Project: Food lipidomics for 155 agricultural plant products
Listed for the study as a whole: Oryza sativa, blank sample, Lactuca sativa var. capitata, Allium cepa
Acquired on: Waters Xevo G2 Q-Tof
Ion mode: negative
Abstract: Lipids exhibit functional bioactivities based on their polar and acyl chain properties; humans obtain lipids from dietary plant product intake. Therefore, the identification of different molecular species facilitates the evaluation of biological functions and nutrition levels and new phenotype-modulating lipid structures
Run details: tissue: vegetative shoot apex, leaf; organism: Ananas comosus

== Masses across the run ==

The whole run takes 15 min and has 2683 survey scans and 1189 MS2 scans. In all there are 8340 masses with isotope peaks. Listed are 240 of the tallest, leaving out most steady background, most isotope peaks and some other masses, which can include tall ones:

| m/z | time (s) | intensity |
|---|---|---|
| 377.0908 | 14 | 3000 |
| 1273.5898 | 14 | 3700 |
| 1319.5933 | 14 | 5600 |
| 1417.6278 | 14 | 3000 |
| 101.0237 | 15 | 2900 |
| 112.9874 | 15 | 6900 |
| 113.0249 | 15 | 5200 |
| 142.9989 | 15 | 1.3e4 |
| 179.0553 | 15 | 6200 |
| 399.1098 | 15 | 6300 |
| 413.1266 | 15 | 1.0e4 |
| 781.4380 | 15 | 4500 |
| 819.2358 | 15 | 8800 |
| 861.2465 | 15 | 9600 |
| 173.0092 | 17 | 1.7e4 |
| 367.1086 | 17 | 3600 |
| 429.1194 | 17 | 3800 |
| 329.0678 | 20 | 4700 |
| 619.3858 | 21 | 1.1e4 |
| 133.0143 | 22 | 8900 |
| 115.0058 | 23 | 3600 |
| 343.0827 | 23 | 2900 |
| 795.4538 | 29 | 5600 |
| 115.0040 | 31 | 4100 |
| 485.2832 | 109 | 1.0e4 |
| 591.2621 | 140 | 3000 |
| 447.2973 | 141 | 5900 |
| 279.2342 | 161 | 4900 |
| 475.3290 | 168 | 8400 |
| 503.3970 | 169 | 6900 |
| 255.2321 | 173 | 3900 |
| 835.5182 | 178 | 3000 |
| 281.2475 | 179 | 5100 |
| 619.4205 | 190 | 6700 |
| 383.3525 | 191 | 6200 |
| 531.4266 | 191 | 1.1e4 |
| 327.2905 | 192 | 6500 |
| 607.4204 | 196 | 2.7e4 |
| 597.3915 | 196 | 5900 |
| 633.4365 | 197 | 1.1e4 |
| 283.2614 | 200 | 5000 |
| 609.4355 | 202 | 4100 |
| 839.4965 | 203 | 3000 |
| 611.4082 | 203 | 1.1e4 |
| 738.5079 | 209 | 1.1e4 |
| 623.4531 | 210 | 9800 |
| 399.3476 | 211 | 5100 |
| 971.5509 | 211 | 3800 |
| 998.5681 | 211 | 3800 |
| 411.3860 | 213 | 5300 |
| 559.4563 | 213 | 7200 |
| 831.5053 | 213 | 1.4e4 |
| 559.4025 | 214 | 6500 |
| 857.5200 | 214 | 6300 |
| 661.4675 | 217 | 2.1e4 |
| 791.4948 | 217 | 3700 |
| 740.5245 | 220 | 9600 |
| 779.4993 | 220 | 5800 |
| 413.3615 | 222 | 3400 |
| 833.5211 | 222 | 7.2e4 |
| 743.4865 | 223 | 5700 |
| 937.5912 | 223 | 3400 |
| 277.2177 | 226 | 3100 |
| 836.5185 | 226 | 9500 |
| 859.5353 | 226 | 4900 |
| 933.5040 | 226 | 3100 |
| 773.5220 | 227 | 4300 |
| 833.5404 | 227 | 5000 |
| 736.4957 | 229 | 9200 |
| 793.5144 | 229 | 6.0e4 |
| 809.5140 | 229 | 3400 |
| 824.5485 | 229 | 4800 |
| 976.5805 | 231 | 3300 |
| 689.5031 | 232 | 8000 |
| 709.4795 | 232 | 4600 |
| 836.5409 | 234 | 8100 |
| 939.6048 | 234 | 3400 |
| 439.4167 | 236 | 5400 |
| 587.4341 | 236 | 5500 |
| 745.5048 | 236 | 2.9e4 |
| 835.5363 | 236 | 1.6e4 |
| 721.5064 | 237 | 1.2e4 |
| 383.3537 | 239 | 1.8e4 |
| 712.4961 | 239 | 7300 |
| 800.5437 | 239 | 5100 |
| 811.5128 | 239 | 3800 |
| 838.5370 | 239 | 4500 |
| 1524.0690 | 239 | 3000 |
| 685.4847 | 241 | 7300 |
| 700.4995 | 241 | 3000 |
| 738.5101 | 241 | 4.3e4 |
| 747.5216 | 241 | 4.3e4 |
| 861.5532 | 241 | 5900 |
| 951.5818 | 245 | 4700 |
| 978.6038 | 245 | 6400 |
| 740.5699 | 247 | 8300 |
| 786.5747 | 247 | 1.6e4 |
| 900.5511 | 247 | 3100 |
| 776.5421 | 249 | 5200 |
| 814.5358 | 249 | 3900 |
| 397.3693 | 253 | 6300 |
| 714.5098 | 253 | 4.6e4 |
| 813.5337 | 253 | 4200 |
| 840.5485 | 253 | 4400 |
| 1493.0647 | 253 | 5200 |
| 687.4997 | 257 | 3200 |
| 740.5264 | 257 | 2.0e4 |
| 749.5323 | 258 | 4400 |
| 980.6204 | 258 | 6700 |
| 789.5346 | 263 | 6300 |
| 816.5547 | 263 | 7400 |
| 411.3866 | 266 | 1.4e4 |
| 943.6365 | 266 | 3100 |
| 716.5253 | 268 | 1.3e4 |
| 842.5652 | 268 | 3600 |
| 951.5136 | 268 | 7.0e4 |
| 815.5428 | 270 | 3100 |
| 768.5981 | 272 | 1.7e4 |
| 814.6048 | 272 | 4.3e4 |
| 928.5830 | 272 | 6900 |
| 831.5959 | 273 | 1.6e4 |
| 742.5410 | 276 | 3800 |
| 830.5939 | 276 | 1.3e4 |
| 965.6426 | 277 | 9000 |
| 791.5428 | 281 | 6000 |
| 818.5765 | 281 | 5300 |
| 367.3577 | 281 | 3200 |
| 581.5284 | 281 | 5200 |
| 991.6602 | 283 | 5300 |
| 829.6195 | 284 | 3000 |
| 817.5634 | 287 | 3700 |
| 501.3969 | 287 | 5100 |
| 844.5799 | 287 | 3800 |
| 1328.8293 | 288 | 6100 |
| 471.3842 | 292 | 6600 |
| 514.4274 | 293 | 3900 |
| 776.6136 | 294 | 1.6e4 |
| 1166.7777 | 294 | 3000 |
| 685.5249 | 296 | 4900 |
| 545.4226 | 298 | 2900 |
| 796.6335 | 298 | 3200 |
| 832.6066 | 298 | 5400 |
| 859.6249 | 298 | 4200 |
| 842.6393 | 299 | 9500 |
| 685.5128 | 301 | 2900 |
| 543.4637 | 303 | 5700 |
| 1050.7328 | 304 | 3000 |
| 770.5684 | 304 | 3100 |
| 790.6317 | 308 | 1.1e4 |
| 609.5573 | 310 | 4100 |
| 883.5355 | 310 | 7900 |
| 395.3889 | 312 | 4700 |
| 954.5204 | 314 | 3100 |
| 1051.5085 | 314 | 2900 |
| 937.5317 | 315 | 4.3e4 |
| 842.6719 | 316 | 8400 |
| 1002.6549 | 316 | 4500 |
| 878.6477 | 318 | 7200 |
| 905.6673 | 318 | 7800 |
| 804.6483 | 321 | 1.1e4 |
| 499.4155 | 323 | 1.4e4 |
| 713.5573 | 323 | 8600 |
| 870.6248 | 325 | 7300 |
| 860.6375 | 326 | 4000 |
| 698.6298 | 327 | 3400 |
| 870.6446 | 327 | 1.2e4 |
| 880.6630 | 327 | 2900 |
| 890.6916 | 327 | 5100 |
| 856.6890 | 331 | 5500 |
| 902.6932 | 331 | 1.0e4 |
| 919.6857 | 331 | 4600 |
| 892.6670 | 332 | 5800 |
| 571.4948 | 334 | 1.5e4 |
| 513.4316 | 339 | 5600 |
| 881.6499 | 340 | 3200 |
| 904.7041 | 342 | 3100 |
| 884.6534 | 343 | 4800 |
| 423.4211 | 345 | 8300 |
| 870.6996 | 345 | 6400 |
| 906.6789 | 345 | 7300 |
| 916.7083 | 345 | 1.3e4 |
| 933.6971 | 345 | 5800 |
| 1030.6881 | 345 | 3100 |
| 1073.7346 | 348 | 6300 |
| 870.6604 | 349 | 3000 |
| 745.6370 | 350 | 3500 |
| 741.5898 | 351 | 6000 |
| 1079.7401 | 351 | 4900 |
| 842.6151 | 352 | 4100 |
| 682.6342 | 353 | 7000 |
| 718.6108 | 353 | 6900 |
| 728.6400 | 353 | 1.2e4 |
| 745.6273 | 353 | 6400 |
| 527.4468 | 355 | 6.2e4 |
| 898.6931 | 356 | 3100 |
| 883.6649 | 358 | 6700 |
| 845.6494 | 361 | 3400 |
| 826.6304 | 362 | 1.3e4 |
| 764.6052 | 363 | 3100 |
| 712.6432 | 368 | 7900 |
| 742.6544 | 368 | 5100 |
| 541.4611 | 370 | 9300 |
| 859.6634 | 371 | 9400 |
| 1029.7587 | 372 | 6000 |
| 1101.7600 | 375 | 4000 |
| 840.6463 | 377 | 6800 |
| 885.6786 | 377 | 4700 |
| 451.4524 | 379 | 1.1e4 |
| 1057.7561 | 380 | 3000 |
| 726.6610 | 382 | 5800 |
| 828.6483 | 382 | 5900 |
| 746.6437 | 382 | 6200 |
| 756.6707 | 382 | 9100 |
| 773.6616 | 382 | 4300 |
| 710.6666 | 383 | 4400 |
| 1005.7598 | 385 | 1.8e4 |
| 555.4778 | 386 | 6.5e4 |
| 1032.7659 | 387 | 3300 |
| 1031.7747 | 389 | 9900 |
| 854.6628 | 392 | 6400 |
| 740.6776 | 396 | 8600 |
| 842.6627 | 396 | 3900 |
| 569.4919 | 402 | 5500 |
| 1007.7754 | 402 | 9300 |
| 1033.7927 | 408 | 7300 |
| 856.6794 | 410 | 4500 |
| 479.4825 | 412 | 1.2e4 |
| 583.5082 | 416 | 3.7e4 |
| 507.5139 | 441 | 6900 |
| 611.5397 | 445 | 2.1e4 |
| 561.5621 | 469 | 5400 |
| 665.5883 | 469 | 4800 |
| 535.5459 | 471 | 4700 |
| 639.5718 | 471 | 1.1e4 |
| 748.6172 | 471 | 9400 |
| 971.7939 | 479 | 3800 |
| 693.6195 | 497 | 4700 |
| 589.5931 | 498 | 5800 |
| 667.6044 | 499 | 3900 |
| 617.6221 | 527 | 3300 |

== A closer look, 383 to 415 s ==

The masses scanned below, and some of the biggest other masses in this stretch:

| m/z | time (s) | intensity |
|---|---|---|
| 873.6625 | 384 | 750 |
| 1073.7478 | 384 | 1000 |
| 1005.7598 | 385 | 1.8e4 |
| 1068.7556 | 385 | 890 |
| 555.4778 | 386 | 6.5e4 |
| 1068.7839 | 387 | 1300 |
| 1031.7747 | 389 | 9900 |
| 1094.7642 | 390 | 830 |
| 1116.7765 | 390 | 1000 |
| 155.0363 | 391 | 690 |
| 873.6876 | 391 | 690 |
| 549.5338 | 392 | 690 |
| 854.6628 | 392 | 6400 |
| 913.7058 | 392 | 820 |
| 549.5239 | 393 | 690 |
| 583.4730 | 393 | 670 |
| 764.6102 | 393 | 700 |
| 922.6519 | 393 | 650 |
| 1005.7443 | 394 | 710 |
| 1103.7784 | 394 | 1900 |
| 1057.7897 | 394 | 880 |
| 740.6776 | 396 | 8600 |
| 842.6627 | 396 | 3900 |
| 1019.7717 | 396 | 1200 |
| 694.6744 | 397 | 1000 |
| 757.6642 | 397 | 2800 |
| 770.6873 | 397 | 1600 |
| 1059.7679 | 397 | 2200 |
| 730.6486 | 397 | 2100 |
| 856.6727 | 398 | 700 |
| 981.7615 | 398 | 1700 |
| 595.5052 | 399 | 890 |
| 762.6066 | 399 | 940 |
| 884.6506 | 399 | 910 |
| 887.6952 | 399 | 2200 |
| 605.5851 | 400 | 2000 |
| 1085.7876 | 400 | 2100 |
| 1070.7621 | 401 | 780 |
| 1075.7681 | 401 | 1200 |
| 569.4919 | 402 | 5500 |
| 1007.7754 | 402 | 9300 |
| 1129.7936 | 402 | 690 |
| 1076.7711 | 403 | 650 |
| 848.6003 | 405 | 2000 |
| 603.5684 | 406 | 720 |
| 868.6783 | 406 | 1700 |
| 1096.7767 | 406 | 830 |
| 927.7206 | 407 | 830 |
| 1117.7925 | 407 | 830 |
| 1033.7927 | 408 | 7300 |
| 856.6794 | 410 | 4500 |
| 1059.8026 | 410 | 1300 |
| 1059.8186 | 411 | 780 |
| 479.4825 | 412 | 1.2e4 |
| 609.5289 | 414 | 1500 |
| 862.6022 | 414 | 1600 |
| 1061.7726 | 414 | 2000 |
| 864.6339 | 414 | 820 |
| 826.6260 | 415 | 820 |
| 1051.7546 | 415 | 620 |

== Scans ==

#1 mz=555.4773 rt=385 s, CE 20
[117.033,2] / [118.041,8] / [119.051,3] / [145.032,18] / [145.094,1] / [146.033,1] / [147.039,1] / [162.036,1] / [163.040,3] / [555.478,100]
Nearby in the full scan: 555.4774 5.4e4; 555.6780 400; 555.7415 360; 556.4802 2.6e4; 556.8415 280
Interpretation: Ion formula C37H63O3-; adduct and structure open. This scan alone may not settle the call.

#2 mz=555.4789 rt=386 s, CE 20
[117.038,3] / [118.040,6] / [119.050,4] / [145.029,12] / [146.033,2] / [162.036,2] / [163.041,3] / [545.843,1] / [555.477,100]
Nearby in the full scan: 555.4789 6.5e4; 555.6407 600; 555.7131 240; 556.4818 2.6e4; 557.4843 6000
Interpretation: Tentatively octacosyl 3-(4-hydroxyphenyl)prop-2-enoate, CCCCCCCCCCCCCCCCCCCCCCCCCCCCOC(=O)C=Cc1ccc(O)cc1 or a related isomer (C37H64O3, [M-H]-). (p = 0.64). Likely class: Cinnamic acids and derivatives. This scan alone may not settle the call.
Peaks:
119.050: C8H7O-
145.029: C9H5O2-
163.041: C9H7O3-
555.477: C37H63O3- (precursor)

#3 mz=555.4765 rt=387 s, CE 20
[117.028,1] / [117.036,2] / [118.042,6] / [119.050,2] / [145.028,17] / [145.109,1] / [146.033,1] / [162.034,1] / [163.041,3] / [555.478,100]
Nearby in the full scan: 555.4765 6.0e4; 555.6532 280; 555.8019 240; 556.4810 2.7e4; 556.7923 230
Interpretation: [M-H]- of C37H64O3; probably octacosyl 3-(4-hydroxyphenyl)prop-2-enoate, CCCCCCCCCCCCCCCCCCCCCCCCCCCCOC(=O)C=Cc1ccc(O)cc1 or a near isomer. (p = 0.72). Likely class: Cinnamic acids and derivatives.
Peaks:
117.036: C8H5O-
119.050: C8H7O-
145.028: C9H5O2-
163.041: C9H7O3-
555.478: C37H63O3- (precursor)

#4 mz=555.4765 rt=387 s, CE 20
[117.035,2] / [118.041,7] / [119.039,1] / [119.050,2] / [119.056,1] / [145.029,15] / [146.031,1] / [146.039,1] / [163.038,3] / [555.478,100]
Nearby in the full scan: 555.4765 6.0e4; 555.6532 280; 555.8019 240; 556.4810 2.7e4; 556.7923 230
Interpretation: [M-H]- of C37H64O3; probably octacosyl 3-(4-hydroxyphenyl)prop-2-enoate, CCCCCCCCCCCCCCCCCCCCCCCCCCCCOC(=O)C=Cc1ccc(O)cc1 or a near isomer. (p = 0.72). Likely class: Cinnamic acids and derivatives.
Peaks:
117.035: C8H5O-
119.050: C8H7O-
145.029: C9H5O2-
555.478: C37H63O3- (precursor)

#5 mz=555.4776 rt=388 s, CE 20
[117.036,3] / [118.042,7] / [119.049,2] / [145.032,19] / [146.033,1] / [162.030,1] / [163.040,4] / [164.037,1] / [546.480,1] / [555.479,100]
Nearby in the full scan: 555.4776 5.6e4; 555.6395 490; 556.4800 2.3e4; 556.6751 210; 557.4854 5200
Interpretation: Ion formula C37H63O3-; adduct and structure open. This scan alone may not settle the call.

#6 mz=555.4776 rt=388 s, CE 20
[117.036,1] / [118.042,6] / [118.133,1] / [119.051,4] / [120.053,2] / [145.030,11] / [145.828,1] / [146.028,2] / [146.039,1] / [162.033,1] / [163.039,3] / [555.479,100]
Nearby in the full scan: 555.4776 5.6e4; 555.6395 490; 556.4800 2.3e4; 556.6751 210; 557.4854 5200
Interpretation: [M-H]- of C37H64O3; probably octacosyl 3-(4-hydroxyphenyl)prop-2-enoate, CCCCCCCCCCCCCCCCCCCCCCCCCCCCOC(=O)C=Cc1ccc(O)cc1 or a near isomer. (p = 0.72).
Peaks:
117.036: C8H5O-
119.051: C8H7O-
145.030: C9H5O2-
163.039: C9H7O3-
555.479: C37H63O3- (precursor)

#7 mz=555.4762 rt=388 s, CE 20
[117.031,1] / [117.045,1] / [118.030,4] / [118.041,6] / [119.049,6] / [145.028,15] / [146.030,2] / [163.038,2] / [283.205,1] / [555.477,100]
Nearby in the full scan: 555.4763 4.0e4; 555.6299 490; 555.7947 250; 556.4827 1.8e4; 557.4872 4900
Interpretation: Ion formula C37H63O3-; adduct and structure open. This scan alone may not settle the call.

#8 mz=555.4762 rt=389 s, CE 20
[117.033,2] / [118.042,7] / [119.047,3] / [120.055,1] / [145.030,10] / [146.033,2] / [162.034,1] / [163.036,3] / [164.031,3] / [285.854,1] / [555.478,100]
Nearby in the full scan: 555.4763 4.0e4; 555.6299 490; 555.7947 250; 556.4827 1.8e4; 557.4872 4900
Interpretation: Tentatively octacosyl 3-(4-hydroxyphenyl)prop-2-enoate, CCCCCCCCCCCCCCCCCCCCCCCCCCCCOC(=O)C=Cc1ccc(O)cc1 or a related isomer (C37H64O3, [M-H]-). (p = 0.64). Likely class: Cinnamic acids and derivatives. This scan alone may not settle the call.
Peaks:
145.030: C9H5O2-
555.478: C37H63O3- (precursor)

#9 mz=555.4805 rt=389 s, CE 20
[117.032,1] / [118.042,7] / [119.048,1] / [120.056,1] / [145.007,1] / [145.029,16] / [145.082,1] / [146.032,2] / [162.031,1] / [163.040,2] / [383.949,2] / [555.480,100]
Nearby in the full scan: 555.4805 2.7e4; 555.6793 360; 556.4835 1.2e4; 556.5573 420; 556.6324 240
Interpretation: [M-H]- of C37H64O3; probably octacosyl 3-(4-hydroxyphenyl)prop-2-enoate, CCCCCCCCCCCCCCCCCCCCCCCCCCCCOC(=O)C=Cc1ccc(O)cc1 or a near isomer. (p = 0.72). Likely class: Cinnamic acids and derivatives.
Peaks:
145.029: C9H5O2-
163.040: C9H7O3-
555.480: C37H63O3- (precursor)

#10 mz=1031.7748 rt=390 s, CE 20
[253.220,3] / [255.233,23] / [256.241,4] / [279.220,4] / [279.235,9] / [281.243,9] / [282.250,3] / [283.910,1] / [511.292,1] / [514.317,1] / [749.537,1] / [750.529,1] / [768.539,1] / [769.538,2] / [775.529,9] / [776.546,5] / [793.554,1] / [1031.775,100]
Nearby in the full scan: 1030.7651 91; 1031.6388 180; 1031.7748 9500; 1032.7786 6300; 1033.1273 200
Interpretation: Ion formula probably C61H107O12-. (p = 0.57).
Peaks:
255.233: C16H31O2-
279.220: C14H31O5-
279.235: C18H31O2-
511.292: C27H43O9-
1031.775: C61H107O12- (precursor)
Chance of each structure for C61H108O12 [M-H]-:
14% CCCCCC=CCC=CCCCCCCCC(=O)OCC(COC1OC(C(=O)O)C(O)C(O)C1OC(=O)CCCCCCCCCCCCCCC)OC(=O)CCCCCCCC=CCCCCCCCC
9% CCCCCC=CCC=CCCCCCCCC(=O)OCC(COC1OC(C(=O)O)C(O)C(O)C1OC(=O)CCCCCCCC=CCCCCCCCC)OC(=O)CCCCCCCCCCCCCCC
4% CCCCCC=CCC=CCCCCCCCC(=O)OC1C(OCC(COC(=O)CCCCCCCC=CCCCCCCCC)OC(=O)CCCCCCCCCCCCCCC)OC(C(=O)O)C(O)C1O
4% CCCCCC=CCC=CCCCCCCCCCC(=O)OC1C(OCC(COC(=O)CCCCCCCC=CCCCCCC)OC(=O)CCCCCCCCCCCCCCC)OC(C(=O)O)C(O)C1O
3% CCCCCC=CCC=CCC=CCCCCCCCCC(=O)OC1C(OCC(COC(=O)CCCCCCCCCCCCCCC)OC(=O)CCCCCCCCCCCCC)OC(C(=O)O)C(O)C1O
66% something else

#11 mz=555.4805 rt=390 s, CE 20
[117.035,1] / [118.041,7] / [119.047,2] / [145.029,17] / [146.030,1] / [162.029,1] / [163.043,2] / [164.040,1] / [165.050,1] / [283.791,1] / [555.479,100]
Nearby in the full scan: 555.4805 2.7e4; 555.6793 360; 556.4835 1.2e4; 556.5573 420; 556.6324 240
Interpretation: Tentatively octacosyl 3-(4-hydroxyphenyl)prop-2-enoate, CCCCCCCCCCCCCCCCCCCCCCCCCCCCOC(=O)C=Cc1ccc(O)cc1 or a related isomer (C37H64O3, [M-H]-). (p = 0.64). Likely class: Cinnamic acids and derivatives. This scan alone may not settle the call.
Peaks:
145.029: C9H5O2-
555.479: C37H63O3- (precursor)

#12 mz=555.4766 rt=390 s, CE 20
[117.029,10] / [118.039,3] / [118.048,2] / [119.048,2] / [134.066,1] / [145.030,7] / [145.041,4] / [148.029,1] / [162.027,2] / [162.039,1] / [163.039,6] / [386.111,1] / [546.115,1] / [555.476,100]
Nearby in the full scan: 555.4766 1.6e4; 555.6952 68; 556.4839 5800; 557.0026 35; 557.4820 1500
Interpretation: Ion formula C37H63O3-; adduct and structure open. This scan alone may not settle the call.

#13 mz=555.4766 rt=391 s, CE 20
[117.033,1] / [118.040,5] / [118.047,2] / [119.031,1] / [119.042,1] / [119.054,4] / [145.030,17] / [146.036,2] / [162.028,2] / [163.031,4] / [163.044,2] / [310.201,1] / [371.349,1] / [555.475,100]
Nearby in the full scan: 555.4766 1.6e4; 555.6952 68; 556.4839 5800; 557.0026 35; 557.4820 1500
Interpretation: Ion formula C37H63O3-; adduct and structure open. This scan alone may not settle the call.

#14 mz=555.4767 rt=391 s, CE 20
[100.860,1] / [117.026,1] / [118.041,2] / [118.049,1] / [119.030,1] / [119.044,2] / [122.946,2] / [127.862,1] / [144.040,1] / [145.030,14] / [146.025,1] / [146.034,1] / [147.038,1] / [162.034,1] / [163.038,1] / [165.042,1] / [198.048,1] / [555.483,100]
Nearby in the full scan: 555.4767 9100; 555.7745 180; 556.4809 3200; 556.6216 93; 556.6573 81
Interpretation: Tentatively octacosyl 3-(4-hydroxyphenyl)prop-2-enoate, CCCCCCCCCCCCCCCCCCCCCCCCCCCCOC(=O)C=Cc1ccc(O)cc1 or a related isomer (C37H64O3, [M-H]-). (p = 0.64). Likely class: Cinnamic acids and derivatives. This scan alone may not settle the call.
Peaks:
145.030: C9H5O2-
555.483: C37H63O3- (precursor)

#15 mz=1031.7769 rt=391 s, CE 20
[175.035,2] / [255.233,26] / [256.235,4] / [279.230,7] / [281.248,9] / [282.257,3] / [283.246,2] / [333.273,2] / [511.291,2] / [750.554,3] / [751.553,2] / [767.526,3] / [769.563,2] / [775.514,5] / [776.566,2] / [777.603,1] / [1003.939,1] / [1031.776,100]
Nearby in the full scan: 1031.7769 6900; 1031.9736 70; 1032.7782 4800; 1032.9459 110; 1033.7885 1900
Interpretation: Ion formula probably C61H107O12-. (p = 0.56).
Peaks:
255.233: C16H31O2-
281.248: C18H33O2-
283.246: C21H31-
751.553: C40H79O12-
767.526: C43H75O11-
769.563: C47H77O8-
1031.776: C61H107O12- (precursor)
Chance of each structure for C61H108O12 [M-H]-:
15% CCCCCC=CCC=CCCCCCCCC(=O)OCC(COC1OC(C(=O)O)C(O)C(O)C1OC(=O)CCCCCCCCCCCCCCC)OC(=O)CCCCCCCC=CCCCCCCCC
6% CCCCCC=CCC=CCC=CCCCCCCCCC(=O)OC1C(OCC(COC(=O)CCCCCCCCCCCCCCC)OC(=O)CCCCCCCCCCCCC)OC(C(=O)O)C(O)C1O
5% CCCCCC=CCC=CCCCCCCCC(=O)OC1C(OCC(COC(=O)CCCCCCCC=CCCCCCCCC)OC(=O)CCCCCCCCCCCCCCC)OC(C(=O)O)C(O)C1O
4% CCCCCC=CCC=CCCCCCCCC(=O)OCC(COC1OC(C(=O)O)C(O)C(O)C1OC(=O)CCCCCCCC=CCCCCCCCC)OC(=O)CCCCCCCCCCCCCCC
3% CCCCCC=CCC=CCC=CCCCCCCCCC(=O)OCC(COC1OC(C(=O)O)C(O)C(O)C1OC(=O)CCCCCCCCCCCCCCC)OC(=O)CCCCCCCCCCCCC
67% something else

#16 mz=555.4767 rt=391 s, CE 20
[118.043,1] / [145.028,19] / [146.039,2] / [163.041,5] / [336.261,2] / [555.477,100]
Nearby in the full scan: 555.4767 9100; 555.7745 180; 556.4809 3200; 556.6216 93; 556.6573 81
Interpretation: C37H63O3-; most likely C37H64O3 as [M-H]-. No structure assigned.

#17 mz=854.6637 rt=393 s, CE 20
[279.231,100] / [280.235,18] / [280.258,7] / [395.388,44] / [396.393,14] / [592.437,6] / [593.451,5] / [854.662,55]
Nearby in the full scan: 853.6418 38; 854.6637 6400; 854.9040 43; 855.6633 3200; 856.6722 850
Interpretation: C49H93NO8P-; most likely C49H94NO8P as [M-H]-. No structure assigned. (p = 0.99). Likely class: Glycerophospholipids.
Peaks:
279.231: C18H31O2-
395.388: C26H51O2-
592.437: C31H63NO7P-
593.451: C32H66O7P-
854.662: C49H93NO8P- (precursor)

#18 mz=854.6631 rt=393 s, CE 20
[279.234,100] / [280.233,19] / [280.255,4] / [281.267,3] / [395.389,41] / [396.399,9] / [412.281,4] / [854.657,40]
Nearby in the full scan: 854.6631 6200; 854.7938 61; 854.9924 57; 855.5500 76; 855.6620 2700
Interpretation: C49H93NO8P-; most likely C49H94NO8P as [M-H]-. No structure assigned. (p = 0.99). Likely class: Glycerophospholipids.
Peaks:
279.234: C18H31O2-
395.389: C26H51O2-
854.657: C49H93NO8P- (precursor)

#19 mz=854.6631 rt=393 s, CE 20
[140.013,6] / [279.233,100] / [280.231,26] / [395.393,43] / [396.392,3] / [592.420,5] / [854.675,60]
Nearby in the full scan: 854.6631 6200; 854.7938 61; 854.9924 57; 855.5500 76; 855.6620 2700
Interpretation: PE 18:2_26:0, C49H94NO8P, [M-H]-; phosphatidylethanolamine by its class-specific fragments.
Peaks:
140.013: C2H7NO4P-
279.233: C18H31O2-
280.231: C17H30NO2-
395.393: C26H51O2-
854.675: C49H93NO8P- (precursor)

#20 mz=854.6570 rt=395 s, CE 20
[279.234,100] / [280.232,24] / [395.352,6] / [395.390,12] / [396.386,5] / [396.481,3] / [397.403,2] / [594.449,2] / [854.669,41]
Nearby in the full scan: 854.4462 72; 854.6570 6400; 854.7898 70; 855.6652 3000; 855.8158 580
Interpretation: C49H93NO8P-; most likely C49H94NO8P as [M-H]-. No structure assigned. (p = 0.97). Likely class: Glycerophospholipids.
Peaks:
279.234: C18H31O2-
395.352: C25H47O3-
395.390: C26H51O2-
396.386: C25H50NO2-
854.669: C49H93NO8P- (precursor)

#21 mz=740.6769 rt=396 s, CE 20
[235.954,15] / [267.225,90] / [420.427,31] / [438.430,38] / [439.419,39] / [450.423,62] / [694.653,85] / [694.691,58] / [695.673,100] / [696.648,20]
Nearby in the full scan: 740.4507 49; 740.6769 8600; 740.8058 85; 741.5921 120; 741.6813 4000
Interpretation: Ion formula probably C45H90NO6-.

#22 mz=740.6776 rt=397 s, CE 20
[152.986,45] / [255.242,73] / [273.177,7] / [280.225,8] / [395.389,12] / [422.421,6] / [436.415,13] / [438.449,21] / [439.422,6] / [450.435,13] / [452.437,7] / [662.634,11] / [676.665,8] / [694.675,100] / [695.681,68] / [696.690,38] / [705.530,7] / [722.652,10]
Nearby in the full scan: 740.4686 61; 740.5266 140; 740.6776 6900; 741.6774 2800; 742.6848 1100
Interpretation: Ion formula probably C45H90NO6-. (p = 0.74). Likely class: Sphingolipids.
Peaks:
395.389: C26H51O2-
436.415: C28H54NO2-
450.435: C29H56NO2-
676.665: C44H86NO3- loss of CH2O2 + H2O
694.675: C44H88NO4- loss of CH2O2
696.690: C44H90NO4- loss of CO2

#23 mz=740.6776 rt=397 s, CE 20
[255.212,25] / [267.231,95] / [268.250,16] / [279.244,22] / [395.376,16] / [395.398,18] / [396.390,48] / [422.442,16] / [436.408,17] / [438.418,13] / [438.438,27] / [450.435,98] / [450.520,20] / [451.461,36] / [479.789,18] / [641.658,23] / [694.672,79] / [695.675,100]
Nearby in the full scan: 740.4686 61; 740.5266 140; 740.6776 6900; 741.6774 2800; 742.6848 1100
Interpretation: Ion formula C45H90NO6-; adduct and structure open.

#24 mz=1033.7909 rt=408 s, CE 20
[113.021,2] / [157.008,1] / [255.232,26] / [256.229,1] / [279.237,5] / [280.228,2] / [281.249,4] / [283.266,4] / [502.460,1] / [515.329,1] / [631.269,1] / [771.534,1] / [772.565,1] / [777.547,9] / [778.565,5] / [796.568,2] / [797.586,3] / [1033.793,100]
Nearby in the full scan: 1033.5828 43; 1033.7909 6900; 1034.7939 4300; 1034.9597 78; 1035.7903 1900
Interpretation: Ion formula probably C61H109O12-. (p = 0.58).
Peaks:
255.232: C16H31O2-
281.249: C18H33O2-
283.266: C18H35O2-
771.534: C42H75O12-
777.547: C45H77O10-
797.586: C45H81O11-
1033.793: C61H109O12- (precursor)
Chance of each structure for C61H110O12 [M-H]-:
15% CCCCCC=CCC=CCCCCCCCC(=O)OCC(COC1OC(C(=O)O)C(O)C(O)C1OC(=O)CCCCCCCCCCCCCCCCC)OC(=O)CCCCCCCCCCCCCCC
13% CCCCCC=CCC=CCCCCCCCC(=O)OC1C(OCC(COC(=O)CCCCCCCCCCCCCCCCC)OC(=O)CCCCCCCCCCCCCCC)OC(C(=O)O)C(O)C1O
5% CCCCCC=CCC=CCCCCCCCC(=O)OCC(COC1OC(C(=O)O)C(O)C(O)C1OC(=O)CCCCCCCCCCCCCCC)OC(=O)CCCCCCCCCCCCCCCCC
67% something else

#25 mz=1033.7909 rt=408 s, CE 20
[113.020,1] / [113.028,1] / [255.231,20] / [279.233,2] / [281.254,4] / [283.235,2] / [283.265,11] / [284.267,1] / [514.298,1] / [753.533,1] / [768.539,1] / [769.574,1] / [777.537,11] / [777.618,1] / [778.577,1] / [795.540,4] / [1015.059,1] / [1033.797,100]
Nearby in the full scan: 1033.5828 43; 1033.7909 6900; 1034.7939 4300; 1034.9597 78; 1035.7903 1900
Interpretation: Ion formula probably C61H109O12-.

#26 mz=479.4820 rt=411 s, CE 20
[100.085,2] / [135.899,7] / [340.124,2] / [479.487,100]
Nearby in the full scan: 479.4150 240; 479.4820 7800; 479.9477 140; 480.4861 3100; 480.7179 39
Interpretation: Ion formula probably C32H63O2-. This scan alone may not settle the call.

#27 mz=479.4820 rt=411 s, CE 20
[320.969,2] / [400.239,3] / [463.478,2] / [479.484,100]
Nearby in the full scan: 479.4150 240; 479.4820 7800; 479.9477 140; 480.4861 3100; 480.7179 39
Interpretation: Ion formula probably C32H63O2-. This scan alone may not settle the call.

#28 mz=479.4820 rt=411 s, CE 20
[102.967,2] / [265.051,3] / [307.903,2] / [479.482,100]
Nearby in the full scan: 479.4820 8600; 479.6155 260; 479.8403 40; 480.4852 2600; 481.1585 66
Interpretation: Ion formula probably C32H63O2-. This scan alone may not settle the call.

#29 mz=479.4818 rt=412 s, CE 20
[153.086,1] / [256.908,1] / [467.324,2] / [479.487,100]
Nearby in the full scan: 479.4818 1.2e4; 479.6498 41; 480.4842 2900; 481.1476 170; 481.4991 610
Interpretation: Ion formula probably C32H63O2-. This scan alone may not settle the call.

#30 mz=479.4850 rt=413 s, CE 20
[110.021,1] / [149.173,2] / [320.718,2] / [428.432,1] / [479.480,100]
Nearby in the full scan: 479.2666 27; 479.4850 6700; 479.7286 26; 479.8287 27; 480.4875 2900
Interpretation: Ion formula probably C32H63O2-.

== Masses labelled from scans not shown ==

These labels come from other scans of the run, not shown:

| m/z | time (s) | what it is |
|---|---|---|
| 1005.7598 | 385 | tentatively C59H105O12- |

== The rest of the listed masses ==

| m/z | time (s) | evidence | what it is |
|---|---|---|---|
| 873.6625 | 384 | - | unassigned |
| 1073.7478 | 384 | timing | probably [M-H+HCOONa]- of the molecule that gives 1005.7598 (tentatively C59H106O12) |
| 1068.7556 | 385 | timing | probably [M+NO3]- of the molecule that gives 1005.7598 (tentatively C59H106O12) |
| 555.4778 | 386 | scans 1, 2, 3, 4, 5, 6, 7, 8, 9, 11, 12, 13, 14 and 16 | likely octacosyl 3-(4-hydroxyphenyl)prop-2-enoate or an isomer, C37H64O3 [M-H]- |
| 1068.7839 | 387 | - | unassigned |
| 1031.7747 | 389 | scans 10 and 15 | tentatively C61H107O12- |
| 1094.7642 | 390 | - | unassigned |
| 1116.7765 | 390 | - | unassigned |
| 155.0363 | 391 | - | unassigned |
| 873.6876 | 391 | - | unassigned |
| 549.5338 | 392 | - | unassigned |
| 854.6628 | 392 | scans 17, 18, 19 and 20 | PE 18:2_26:0, C49H94NO8P [M-H]- |
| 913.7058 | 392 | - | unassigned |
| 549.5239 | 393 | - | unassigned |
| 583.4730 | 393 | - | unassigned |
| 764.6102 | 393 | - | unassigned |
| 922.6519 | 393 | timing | probably [M-H+HCOONa]- of the molecule that gives 854.6628 (PE 18:2_26:0) |
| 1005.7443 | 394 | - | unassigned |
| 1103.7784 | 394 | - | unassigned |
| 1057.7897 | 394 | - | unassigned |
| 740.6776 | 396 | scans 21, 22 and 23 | tentatively C45H90NO6-, which with 694.6744, 730.6486 and 757.6642 fits [M+HCOO]- of C44H89NO4 |
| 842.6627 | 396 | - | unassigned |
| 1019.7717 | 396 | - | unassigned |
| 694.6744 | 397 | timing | probably [M-H]- of the molecule that gives 740.6776 (tentatively C44H89NO4) |
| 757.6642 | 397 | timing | probably [M+NO3]- of the molecule that gives 740.6776 (tentatively C44H89NO4) |
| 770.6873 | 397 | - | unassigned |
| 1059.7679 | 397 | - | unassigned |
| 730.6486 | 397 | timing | probably [M+Cl]- of the molecule that gives 740.6776 (tentatively C44H89NO4) |
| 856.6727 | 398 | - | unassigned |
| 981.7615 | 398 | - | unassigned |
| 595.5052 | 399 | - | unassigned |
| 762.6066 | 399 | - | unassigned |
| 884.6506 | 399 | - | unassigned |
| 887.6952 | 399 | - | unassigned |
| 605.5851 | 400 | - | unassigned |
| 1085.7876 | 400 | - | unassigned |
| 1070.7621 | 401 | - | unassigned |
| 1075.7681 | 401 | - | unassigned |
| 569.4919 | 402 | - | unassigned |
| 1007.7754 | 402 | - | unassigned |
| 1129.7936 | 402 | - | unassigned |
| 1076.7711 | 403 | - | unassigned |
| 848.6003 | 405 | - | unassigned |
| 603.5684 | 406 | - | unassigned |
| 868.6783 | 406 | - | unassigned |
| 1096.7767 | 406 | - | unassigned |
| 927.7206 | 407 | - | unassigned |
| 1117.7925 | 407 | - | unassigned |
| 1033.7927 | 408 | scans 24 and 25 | tentatively C61H109O12- |
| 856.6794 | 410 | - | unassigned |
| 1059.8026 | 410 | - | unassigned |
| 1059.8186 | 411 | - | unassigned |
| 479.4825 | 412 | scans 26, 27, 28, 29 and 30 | tentatively C32H63O2- |
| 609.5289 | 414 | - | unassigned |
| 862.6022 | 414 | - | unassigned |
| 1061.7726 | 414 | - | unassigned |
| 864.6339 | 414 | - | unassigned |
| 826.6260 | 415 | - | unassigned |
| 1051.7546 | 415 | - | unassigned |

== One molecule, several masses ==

- At 385 s, 3 masses probably come from one molecule, C59H106O12: 1005.7598 [M-H]-, 1068.7556 [M+NO3]- and 1073.7478 [M-H+HCOONa]-.
- At 392 s, 2 masses probably come from one molecule, PE 18:2_26:0 (C49H94NO8P): 854.6628 [M-H]- and 922.6519 [M-H+HCOONa]-.
- At 396 s, 4 masses probably come from one molecule, C44H89NO4: 740.6776 [M+HCOO]-, 694.6744 [M-H]-, 730.6486 [M+Cl]- and 757.6642 [M+NO3]-.